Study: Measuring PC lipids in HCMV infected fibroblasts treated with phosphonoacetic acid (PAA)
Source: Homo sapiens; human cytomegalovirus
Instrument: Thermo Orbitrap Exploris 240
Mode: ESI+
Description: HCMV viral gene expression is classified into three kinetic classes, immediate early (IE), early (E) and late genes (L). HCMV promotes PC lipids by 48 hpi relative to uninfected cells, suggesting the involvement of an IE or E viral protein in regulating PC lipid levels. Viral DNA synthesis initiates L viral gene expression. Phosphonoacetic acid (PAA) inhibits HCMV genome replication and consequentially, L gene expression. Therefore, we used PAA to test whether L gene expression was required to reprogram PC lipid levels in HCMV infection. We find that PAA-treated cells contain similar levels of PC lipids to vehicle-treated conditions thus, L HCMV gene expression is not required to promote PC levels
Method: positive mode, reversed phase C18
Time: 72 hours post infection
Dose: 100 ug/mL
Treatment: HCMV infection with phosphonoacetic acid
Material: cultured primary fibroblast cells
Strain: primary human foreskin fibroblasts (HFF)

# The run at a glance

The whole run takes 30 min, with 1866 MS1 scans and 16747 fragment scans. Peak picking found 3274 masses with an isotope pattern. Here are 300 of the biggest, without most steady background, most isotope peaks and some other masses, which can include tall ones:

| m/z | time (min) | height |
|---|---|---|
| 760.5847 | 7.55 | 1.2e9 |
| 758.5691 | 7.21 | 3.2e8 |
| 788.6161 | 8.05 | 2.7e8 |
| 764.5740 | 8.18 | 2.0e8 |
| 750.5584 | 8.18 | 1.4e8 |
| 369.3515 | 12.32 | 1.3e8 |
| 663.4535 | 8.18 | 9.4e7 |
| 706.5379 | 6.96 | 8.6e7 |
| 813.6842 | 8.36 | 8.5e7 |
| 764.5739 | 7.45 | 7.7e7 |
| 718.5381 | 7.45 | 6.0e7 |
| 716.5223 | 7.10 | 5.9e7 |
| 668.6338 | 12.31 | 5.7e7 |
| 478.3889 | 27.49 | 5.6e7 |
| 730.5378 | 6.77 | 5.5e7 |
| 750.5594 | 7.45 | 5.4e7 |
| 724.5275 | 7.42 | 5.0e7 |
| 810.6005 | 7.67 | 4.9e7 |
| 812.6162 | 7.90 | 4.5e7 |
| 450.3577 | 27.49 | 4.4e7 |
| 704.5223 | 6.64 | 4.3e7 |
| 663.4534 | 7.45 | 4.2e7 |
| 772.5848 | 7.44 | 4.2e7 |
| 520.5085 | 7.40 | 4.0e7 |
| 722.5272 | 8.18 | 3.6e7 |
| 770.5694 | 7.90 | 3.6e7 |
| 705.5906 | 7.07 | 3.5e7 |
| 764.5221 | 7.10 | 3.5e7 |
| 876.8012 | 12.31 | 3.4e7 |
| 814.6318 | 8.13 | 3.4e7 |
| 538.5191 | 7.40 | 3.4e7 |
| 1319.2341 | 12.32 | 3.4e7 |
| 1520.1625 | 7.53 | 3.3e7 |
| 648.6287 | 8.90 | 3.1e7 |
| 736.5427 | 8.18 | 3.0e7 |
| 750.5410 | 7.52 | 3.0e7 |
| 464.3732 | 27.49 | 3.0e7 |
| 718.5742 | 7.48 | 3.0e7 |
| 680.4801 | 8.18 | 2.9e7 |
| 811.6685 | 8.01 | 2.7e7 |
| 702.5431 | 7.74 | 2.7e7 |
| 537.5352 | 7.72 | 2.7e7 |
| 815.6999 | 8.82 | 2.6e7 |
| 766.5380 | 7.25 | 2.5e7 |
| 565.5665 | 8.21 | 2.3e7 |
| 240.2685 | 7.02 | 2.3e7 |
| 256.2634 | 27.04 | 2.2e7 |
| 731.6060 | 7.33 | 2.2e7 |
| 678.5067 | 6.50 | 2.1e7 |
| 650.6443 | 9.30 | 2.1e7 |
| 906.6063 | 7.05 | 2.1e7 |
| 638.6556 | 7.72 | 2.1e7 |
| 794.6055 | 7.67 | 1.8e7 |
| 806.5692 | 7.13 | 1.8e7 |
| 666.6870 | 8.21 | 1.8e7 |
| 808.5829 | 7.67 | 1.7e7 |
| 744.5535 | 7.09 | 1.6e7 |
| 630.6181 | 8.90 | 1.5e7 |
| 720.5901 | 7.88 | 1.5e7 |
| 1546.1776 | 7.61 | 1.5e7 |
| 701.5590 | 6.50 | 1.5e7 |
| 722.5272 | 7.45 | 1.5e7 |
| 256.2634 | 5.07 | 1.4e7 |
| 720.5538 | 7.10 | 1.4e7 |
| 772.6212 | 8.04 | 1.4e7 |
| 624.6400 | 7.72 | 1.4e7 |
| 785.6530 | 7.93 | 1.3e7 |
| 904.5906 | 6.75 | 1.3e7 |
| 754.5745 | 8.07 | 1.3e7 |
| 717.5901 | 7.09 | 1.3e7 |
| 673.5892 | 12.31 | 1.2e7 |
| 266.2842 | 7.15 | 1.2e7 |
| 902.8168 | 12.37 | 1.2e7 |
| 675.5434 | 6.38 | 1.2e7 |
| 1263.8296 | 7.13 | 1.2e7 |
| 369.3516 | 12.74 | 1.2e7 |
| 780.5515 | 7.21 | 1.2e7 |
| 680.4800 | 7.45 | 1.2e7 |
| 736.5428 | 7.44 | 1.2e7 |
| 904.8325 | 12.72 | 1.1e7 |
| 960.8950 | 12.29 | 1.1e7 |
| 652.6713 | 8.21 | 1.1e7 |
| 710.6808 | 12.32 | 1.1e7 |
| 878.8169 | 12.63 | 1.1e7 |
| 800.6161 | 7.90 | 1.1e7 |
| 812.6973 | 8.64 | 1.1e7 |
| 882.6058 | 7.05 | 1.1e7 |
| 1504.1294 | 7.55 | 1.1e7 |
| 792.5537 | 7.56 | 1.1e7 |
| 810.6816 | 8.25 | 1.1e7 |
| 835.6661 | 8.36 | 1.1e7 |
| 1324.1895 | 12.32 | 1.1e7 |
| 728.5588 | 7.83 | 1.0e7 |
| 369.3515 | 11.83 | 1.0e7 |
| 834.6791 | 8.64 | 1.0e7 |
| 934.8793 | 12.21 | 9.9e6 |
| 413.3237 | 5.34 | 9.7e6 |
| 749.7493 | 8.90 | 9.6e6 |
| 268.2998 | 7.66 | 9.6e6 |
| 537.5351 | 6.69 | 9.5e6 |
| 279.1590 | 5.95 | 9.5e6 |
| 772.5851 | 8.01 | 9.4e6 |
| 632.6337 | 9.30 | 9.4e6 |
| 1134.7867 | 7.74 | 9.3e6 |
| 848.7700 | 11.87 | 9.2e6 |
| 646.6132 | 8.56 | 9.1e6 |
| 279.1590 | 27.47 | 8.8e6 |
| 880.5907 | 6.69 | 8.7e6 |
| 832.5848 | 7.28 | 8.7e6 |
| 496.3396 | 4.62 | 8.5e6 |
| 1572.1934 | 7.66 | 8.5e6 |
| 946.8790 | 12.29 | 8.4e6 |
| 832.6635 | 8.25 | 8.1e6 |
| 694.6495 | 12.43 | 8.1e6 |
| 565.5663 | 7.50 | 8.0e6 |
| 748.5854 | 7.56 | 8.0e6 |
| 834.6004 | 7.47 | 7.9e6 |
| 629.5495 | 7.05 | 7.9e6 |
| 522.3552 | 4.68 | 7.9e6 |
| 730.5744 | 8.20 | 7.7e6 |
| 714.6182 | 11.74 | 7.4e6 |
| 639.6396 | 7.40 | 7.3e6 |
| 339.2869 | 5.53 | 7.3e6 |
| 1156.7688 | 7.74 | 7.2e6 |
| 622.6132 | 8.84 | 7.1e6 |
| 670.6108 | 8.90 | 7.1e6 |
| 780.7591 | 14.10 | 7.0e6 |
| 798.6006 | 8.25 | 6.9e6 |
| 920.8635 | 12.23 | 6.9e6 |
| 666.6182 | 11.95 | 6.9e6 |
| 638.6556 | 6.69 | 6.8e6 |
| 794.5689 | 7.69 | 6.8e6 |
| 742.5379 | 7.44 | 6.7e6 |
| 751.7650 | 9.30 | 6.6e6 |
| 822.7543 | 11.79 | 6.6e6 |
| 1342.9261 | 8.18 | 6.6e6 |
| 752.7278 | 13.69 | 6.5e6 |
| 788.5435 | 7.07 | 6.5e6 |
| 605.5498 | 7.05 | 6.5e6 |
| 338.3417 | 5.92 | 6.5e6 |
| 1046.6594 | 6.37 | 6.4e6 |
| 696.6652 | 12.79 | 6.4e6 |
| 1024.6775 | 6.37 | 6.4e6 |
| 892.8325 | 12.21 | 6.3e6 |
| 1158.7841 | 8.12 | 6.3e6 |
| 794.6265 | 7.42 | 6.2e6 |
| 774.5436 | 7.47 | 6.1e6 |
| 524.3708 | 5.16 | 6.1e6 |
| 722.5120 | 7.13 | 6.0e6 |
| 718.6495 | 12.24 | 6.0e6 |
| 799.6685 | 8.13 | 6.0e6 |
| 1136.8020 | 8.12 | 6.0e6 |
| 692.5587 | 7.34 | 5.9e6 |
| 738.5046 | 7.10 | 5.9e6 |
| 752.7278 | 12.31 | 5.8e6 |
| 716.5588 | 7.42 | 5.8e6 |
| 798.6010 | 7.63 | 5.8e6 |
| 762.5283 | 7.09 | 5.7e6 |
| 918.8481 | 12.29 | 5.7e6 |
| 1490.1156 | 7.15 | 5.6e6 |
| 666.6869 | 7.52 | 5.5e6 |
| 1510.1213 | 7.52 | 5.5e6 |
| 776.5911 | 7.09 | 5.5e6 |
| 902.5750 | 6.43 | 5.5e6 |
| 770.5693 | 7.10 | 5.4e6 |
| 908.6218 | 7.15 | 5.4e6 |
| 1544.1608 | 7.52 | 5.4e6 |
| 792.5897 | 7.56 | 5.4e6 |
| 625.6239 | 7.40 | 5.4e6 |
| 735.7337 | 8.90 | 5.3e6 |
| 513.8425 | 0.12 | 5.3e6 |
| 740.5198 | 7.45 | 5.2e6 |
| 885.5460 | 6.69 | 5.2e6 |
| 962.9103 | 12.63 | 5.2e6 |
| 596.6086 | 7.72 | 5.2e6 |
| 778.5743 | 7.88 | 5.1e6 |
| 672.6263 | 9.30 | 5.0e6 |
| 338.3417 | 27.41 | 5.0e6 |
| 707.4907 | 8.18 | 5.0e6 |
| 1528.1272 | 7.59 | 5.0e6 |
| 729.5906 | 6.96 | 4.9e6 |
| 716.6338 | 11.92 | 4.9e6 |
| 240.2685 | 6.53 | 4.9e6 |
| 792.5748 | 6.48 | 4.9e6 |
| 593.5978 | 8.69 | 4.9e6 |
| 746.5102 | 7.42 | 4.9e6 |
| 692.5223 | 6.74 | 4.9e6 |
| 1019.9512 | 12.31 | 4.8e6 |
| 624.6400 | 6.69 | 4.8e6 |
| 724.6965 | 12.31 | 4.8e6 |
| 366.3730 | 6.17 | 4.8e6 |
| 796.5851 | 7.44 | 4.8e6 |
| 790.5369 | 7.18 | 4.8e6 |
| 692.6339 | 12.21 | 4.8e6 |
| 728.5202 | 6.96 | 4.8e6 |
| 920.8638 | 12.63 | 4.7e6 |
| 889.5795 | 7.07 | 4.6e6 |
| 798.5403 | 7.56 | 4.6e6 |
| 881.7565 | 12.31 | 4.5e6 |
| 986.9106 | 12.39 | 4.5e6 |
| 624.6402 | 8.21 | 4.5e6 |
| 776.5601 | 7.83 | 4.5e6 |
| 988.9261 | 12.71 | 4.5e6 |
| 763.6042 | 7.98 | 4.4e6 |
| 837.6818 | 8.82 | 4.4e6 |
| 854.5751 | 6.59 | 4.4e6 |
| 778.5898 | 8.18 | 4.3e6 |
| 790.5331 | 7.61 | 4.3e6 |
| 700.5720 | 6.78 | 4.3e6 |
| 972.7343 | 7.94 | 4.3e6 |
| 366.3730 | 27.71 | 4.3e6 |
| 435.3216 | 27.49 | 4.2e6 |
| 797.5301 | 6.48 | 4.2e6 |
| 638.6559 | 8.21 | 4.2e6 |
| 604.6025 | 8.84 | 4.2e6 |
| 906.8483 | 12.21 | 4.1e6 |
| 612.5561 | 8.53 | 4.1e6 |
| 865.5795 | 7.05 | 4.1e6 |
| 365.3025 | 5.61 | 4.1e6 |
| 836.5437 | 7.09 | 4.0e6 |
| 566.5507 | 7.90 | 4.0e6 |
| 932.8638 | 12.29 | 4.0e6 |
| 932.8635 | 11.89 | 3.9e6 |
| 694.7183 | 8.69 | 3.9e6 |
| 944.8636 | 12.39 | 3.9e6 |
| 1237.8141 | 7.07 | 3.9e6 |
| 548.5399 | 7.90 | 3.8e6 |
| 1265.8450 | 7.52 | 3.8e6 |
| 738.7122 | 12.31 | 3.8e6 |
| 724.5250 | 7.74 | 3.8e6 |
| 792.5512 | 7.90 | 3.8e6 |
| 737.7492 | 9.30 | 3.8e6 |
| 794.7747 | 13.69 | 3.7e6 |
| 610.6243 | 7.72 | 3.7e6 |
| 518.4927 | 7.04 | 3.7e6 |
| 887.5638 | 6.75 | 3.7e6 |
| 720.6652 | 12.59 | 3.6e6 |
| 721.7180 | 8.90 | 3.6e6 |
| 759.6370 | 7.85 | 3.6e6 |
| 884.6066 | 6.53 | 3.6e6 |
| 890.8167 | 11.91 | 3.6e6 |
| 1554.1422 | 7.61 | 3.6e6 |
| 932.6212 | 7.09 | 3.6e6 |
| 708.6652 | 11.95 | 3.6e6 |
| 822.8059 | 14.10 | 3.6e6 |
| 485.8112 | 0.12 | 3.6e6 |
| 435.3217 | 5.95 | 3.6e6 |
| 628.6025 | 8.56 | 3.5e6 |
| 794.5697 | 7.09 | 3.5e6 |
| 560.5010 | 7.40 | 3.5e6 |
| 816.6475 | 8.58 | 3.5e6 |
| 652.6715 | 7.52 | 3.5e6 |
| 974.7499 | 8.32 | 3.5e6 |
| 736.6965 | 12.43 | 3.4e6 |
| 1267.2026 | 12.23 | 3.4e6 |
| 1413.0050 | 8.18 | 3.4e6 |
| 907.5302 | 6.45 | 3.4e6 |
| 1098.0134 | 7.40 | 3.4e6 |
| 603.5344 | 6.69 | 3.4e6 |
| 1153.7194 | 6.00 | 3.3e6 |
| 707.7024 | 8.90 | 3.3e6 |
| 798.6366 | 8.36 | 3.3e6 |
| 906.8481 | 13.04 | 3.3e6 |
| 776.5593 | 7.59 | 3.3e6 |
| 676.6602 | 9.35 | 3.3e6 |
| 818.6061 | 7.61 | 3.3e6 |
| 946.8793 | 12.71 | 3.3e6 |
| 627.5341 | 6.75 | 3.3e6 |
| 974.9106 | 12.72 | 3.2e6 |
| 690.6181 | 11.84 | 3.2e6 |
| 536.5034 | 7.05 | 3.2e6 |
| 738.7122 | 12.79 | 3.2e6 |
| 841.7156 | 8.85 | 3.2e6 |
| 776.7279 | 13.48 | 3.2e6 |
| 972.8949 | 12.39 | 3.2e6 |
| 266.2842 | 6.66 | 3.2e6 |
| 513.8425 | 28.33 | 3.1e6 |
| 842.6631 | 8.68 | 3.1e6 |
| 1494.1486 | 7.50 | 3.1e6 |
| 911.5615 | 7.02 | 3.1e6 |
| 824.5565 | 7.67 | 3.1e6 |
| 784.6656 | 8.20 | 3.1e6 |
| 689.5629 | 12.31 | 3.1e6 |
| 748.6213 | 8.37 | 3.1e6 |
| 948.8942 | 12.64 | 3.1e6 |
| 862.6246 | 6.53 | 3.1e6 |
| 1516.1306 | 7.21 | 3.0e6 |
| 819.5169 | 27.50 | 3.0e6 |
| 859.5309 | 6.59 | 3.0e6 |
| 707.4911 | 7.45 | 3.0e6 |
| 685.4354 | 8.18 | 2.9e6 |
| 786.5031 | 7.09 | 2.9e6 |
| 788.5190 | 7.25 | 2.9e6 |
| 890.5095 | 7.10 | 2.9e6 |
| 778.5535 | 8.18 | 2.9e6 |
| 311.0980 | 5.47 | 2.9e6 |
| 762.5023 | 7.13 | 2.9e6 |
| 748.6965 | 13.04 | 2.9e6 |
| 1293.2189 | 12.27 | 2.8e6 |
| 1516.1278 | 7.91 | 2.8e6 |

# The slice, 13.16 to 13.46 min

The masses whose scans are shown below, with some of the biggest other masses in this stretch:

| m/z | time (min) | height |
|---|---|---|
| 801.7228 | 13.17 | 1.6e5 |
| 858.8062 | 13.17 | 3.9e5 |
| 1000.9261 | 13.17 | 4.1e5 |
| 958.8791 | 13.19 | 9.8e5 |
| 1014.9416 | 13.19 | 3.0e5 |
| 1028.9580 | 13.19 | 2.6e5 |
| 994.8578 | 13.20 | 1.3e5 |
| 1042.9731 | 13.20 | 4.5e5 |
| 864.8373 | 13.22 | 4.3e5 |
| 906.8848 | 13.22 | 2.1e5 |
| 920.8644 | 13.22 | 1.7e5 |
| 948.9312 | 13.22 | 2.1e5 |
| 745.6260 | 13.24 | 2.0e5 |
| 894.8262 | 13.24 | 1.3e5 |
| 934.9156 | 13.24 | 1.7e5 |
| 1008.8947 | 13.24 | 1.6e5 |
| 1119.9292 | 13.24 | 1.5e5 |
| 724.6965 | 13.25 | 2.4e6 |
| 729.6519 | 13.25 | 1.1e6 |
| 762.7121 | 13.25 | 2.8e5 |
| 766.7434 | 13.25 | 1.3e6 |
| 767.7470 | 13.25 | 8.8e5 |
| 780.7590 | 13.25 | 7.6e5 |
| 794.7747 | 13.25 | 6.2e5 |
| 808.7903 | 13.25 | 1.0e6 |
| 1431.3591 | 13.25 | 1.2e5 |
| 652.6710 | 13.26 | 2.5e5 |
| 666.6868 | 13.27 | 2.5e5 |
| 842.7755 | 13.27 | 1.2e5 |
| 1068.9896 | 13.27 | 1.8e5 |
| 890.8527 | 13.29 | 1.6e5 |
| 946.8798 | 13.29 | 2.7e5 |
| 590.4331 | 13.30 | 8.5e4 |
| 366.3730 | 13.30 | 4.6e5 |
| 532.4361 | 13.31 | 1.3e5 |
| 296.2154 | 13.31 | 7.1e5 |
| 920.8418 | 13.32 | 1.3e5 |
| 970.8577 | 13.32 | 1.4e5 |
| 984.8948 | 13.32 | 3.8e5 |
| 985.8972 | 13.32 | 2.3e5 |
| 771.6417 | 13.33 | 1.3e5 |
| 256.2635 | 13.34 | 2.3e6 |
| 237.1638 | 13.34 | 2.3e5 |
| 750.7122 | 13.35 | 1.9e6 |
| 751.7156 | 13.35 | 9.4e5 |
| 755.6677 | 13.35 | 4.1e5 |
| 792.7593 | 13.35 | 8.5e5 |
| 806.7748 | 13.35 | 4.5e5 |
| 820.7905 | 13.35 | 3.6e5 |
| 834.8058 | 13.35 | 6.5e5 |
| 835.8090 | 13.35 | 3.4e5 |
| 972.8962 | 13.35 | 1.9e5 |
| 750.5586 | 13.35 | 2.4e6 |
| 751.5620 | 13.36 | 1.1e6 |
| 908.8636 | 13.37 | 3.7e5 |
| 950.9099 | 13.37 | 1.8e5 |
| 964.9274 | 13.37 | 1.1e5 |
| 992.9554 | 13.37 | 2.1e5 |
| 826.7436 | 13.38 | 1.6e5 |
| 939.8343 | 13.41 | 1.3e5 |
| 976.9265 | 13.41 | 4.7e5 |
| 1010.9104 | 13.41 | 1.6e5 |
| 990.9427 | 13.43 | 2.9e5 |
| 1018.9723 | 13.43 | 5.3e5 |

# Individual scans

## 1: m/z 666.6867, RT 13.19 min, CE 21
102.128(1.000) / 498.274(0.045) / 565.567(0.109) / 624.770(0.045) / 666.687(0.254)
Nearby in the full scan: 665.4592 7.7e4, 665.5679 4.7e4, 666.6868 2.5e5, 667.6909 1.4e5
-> Formula candidates: C42H88N3O2+ 0.27. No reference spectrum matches.

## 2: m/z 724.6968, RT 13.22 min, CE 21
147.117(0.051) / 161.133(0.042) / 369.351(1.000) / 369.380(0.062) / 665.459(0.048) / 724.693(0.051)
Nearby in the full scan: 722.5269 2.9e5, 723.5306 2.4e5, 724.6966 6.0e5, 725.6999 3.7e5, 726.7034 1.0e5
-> cholesteryl ester; CE 22:1; C49H86O2; [M+NH4]+.
Peak formulas, by exact mass:
147.117 = C11H15+
161.133 = C12H17+
369.351 = C27H45+
724.693 = precursor

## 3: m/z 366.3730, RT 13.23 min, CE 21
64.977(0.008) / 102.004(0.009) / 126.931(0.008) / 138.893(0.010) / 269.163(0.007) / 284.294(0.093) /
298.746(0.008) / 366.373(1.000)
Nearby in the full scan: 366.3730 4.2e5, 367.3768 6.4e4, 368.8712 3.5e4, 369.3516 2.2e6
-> Best ion formula, uncertain: C24H48NO+.
Candidates for C24H47NO [M+H]+, with the chance of each:
N-cyclohexyloctadecanamide, CCCCCCCCCCCCCCCCCC(=O)NC1CCCCC1 0.12
none of these 0.88
Peak formulas, by exact mass:
284.294 = C18H38NO+
366.373 = precursor

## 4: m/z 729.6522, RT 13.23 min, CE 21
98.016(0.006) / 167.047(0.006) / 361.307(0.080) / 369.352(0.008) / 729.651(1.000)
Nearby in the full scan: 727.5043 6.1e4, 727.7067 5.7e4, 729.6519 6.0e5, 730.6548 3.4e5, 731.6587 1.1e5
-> Elutes with scan 2, and the two masses fit one molecule, C49H86O2, as [M+NH4]+ there and [M+Na]+ here. A weak lead: CE 22:1, C49H86O2, [M+Na]+. Another ion of the same compound would help confirm this.
Peak formulas, by exact mass:
167.047 = C10H8NaO+
361.307 = C22H42NaO2+
369.352 = C27H45+
729.651 = precursor

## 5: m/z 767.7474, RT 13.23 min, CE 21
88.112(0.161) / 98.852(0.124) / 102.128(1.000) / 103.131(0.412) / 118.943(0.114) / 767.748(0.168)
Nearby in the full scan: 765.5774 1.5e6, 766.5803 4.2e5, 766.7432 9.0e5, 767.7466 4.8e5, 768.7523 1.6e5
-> Best ion formula, uncertain: C52H96NO2+. What was isolated is the M+1 isotope of that ion.

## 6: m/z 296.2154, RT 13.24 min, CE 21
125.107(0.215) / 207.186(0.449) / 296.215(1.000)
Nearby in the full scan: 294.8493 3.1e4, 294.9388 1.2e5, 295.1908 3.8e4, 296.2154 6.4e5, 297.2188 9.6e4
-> Formula candidates: C16H30N3S+ 0.84. The first would be C16H29N3S as [M+H]+. Under C16H30N3S+: fragment formulas: 207.186 C13H23N2+, 125.107 C7H13N2+. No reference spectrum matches.

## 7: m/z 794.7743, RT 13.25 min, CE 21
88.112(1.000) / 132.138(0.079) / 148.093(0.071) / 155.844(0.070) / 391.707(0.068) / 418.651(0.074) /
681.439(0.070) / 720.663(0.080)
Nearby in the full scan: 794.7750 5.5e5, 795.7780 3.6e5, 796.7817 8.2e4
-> No formula scored well. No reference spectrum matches.

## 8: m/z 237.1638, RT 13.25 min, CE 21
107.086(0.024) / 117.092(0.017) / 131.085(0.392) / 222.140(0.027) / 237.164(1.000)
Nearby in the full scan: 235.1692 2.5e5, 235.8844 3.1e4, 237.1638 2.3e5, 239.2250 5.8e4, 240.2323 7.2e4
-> The ion is C18H21+.
Peak formulas, by exact mass:
107.086 = C8H11+
131.085 = C10H11+
237.164 = precursor

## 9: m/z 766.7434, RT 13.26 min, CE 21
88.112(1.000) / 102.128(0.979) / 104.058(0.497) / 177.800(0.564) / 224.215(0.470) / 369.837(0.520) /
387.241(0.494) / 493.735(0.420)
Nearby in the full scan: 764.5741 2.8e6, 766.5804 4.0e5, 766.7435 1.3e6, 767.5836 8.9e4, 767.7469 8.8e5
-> Best ion formula, uncertain: C52H96NO2+. Much of the strong signal is not assigned to this ion.

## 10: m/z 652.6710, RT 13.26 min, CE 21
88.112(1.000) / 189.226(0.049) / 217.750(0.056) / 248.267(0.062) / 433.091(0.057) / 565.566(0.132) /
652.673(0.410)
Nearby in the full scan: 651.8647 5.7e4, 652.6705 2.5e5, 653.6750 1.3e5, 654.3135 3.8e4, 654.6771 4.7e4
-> Formula candidates: C41H86N3O2+ 0.14. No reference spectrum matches.

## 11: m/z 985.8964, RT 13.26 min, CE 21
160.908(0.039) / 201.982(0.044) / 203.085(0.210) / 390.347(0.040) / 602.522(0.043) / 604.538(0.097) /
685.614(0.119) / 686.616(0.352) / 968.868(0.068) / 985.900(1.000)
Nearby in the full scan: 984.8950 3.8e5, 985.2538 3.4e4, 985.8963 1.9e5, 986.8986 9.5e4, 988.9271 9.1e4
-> The ion is C63H118NO6+. What was isolated is the M+1 isotope of that ion.

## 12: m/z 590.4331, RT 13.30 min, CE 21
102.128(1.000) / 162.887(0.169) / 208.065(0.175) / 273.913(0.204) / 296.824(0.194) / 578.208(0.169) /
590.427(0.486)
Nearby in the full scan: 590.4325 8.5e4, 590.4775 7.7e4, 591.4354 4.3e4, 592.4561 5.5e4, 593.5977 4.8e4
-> Formula candidates: C35H61NO4P+ 0.14. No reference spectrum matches.

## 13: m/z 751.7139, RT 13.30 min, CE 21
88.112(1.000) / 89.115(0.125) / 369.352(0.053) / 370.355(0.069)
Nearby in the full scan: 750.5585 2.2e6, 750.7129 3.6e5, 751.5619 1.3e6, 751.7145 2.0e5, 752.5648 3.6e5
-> Best ion formula, uncertain: C51H92NO2+. Likely class: Steroids and steroid derivatives. What was isolated is the M+1 isotope of that ion. The spectrum may be mixed.

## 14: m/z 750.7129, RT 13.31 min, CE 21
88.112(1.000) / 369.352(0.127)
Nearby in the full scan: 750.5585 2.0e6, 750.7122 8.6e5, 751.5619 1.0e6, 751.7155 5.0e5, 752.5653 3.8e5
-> Best ion formula, uncertain: C51H92NO2+. Likely class: Steroids and steroid derivatives. The spectrum may be mixed.
Peak formulas, by exact mass:
369.352 = C27H45+

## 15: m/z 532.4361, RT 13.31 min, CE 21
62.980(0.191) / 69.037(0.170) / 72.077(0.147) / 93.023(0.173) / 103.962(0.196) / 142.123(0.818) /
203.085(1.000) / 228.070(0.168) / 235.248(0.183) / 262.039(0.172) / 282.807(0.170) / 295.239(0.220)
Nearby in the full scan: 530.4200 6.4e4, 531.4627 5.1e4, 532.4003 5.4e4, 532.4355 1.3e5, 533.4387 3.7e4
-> Formula candidates: C33H58NO4+ 0.59. Under C33H58NO4+: fragments: 203.085 C16H11+, 142.123 C8H16NO+. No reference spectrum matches.

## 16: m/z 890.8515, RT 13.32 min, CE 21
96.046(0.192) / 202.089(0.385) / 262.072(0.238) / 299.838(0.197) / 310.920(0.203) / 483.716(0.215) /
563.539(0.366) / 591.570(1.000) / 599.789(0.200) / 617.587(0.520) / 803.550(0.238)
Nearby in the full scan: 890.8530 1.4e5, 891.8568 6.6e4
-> Best ion formula, uncertain: C57H112NO5+.
Peak formulas, by exact mass:
563.539 = C37H71O3+
591.570 = C39H75O3+
617.587 = C41H77O3+

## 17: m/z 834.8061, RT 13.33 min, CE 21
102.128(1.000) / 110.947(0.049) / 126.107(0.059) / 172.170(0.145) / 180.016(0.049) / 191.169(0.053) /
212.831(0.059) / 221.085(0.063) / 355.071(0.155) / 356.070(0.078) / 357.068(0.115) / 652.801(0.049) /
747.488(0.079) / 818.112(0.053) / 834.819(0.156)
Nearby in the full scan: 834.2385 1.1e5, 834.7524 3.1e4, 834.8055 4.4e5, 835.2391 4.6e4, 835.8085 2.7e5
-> No formula scored well. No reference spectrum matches.

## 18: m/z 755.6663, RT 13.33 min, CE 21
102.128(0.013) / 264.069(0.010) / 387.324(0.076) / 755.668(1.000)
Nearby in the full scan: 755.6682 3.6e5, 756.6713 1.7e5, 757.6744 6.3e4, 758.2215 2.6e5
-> Comes out with scan 14, and together they fit one molecule, C51H88O2, as [M+NH4]+ there and [M+Na]+ here. A weak lead: CE 24:2, C51H88O2, [M+Na]+. Another ion of the same compound would help confirm this.
Peak formulas, by exact mass:
387.324 = C24H44NaO2+
755.668 = precursor

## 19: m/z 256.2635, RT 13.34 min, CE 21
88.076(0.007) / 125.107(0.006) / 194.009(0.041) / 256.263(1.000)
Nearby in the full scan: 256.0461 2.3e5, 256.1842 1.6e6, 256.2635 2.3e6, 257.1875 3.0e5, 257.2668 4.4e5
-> The ion is C16H34NO+. Possibly formed in the source.

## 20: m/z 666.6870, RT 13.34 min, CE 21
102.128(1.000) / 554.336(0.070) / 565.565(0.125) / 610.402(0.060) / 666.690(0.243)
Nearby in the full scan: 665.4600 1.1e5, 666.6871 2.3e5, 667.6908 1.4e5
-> Formula candidates: C42H88N3O2+ 0.13. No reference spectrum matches.

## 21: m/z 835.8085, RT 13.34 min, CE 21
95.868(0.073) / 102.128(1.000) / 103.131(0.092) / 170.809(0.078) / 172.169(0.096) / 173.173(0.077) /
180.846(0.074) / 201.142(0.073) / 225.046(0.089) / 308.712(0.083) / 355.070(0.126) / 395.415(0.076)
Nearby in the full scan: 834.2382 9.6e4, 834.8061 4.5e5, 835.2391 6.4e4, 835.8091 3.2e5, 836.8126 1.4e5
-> No formula scored well. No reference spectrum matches.

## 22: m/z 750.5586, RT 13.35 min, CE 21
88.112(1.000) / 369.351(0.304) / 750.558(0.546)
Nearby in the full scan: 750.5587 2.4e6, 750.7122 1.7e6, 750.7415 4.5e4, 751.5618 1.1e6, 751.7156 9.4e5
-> Formula candidates: C47H77NO4P+ 0.49. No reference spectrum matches.

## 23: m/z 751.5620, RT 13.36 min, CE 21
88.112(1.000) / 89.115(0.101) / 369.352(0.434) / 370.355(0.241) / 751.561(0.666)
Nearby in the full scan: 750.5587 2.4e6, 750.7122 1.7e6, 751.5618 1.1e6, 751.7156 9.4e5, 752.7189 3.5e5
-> Formula candidates: C46H75N2O6+ 0.21. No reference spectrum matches.

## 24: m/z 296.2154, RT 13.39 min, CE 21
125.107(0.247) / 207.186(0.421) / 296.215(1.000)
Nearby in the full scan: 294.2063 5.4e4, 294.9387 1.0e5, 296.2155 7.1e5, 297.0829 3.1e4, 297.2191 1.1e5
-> Formula candidates: C16H30N3S+ 0.84. The first would be C16H29N3S as [M+H]+. Under C16H30N3S+: fragments: 207.186 C13H23N2+, 125.107 C7H13N2+. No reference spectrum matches.

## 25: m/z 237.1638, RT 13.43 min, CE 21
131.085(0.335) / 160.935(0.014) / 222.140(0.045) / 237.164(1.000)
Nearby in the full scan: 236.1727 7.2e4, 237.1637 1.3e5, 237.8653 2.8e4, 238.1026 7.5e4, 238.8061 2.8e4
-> The ion is C18H21+.
Peak formulas, by exact mass:
131.085 = C10H11+
222.140 = C17H18+•
237.164 = precursor

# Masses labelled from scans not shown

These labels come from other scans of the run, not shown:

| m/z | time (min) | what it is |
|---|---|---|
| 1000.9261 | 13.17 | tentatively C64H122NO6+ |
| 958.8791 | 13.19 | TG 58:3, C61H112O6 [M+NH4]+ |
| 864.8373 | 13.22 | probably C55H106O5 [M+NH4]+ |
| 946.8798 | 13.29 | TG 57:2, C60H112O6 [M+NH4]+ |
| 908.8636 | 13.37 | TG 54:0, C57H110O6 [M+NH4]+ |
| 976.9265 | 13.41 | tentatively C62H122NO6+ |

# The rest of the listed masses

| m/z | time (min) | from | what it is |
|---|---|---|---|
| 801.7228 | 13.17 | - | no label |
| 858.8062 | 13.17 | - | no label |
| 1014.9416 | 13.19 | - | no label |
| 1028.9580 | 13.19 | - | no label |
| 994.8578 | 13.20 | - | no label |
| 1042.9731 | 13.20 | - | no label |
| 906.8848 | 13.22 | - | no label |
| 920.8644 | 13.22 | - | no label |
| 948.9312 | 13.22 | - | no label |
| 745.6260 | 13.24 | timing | probably [M+K]+ of the molecule that gives 724.6965 (CE 22:1) |
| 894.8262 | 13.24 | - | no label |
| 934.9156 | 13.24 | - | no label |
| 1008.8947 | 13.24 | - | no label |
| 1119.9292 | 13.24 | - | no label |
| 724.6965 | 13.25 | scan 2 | CE 22:1, C49H86O2 [M+NH4]+ |
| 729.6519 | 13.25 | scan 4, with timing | probably [M+Na]+ of the molecule that gives 724.6965 (CE 22:1) |
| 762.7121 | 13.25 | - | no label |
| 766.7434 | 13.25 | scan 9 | tentatively C52H96NO2+ (the spectrum may be mixed) |
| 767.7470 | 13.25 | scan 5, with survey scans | probably an isotope peak of 766.7434 |
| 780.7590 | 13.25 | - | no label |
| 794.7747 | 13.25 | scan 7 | no label |
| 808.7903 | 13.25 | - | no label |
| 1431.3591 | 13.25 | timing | probably [2M+NH4]+ of the molecule that gives 724.6965 (CE 22:1) |
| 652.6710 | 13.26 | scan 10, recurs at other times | no label (perhaps background, or a peak's tail) |
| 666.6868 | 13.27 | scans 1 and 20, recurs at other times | no label (perhaps background, or a peak's tail) |
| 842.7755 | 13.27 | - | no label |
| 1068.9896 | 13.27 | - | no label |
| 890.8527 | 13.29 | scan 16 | tentatively C57H112NO5+ |
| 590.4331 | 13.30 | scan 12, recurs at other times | no label (perhaps background, or a peak's tail) |
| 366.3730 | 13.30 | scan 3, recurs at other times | tentatively C24H48NO+ (perhaps background, or a peak's tail) |
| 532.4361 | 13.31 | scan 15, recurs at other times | no label (perhaps background, or a peak's tail) |
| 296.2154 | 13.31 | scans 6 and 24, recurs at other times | no label (perhaps background, or a peak's tail) |
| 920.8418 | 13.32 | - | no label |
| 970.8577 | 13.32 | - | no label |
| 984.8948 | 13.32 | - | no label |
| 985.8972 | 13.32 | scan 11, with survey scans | probably an isotope peak of 984.8948 |
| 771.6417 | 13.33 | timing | probably [M+K]+ of the molecule that gives 755.6677 (tentatively CE 24:2) |
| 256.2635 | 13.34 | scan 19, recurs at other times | probably C16H34NO+ (perhaps background, or a peak's tail) |
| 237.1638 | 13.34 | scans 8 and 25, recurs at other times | C18H21+ (perhaps background, or a peak's tail) |
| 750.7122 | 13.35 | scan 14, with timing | probably [M+NH4]+ of the molecule that gives 755.6677 (tentatively CE 24:2) |
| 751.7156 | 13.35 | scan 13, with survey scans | probably an isotope peak of 750.7122 |
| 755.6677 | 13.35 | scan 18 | tentatively CE 24:2, C51H88O2 [M+Na]+ |
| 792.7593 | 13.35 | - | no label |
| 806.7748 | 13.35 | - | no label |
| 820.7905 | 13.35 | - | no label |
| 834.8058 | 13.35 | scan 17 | no label |
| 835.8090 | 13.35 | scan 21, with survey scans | probably an isotope peak of 834.8058 |
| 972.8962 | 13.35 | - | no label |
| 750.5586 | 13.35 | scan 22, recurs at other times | no label (perhaps background, or a peak's tail) |
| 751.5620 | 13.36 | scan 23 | no label |
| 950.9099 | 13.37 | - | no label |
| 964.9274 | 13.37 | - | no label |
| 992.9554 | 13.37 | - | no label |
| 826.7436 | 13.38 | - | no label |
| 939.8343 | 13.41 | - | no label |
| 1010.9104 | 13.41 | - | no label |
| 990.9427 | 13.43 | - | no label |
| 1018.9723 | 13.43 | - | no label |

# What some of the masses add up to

- At 13.25 min, 4 masses probably come from one molecule, CE 22:1 (C49H86O2): 724.6965 [M+NH4]+, 729.6519 [M+Na]+, 745.6260 [M+K]+ and 1431.3591 [2M+NH4]+.
- At 13.35 min, 3 masses probably come from one molecule, tentatively CE 24:2 (C51H88O2): 755.6677 [M+Na]+, 750.7122 [M+NH4]+ and 771.6417 [M+K]+.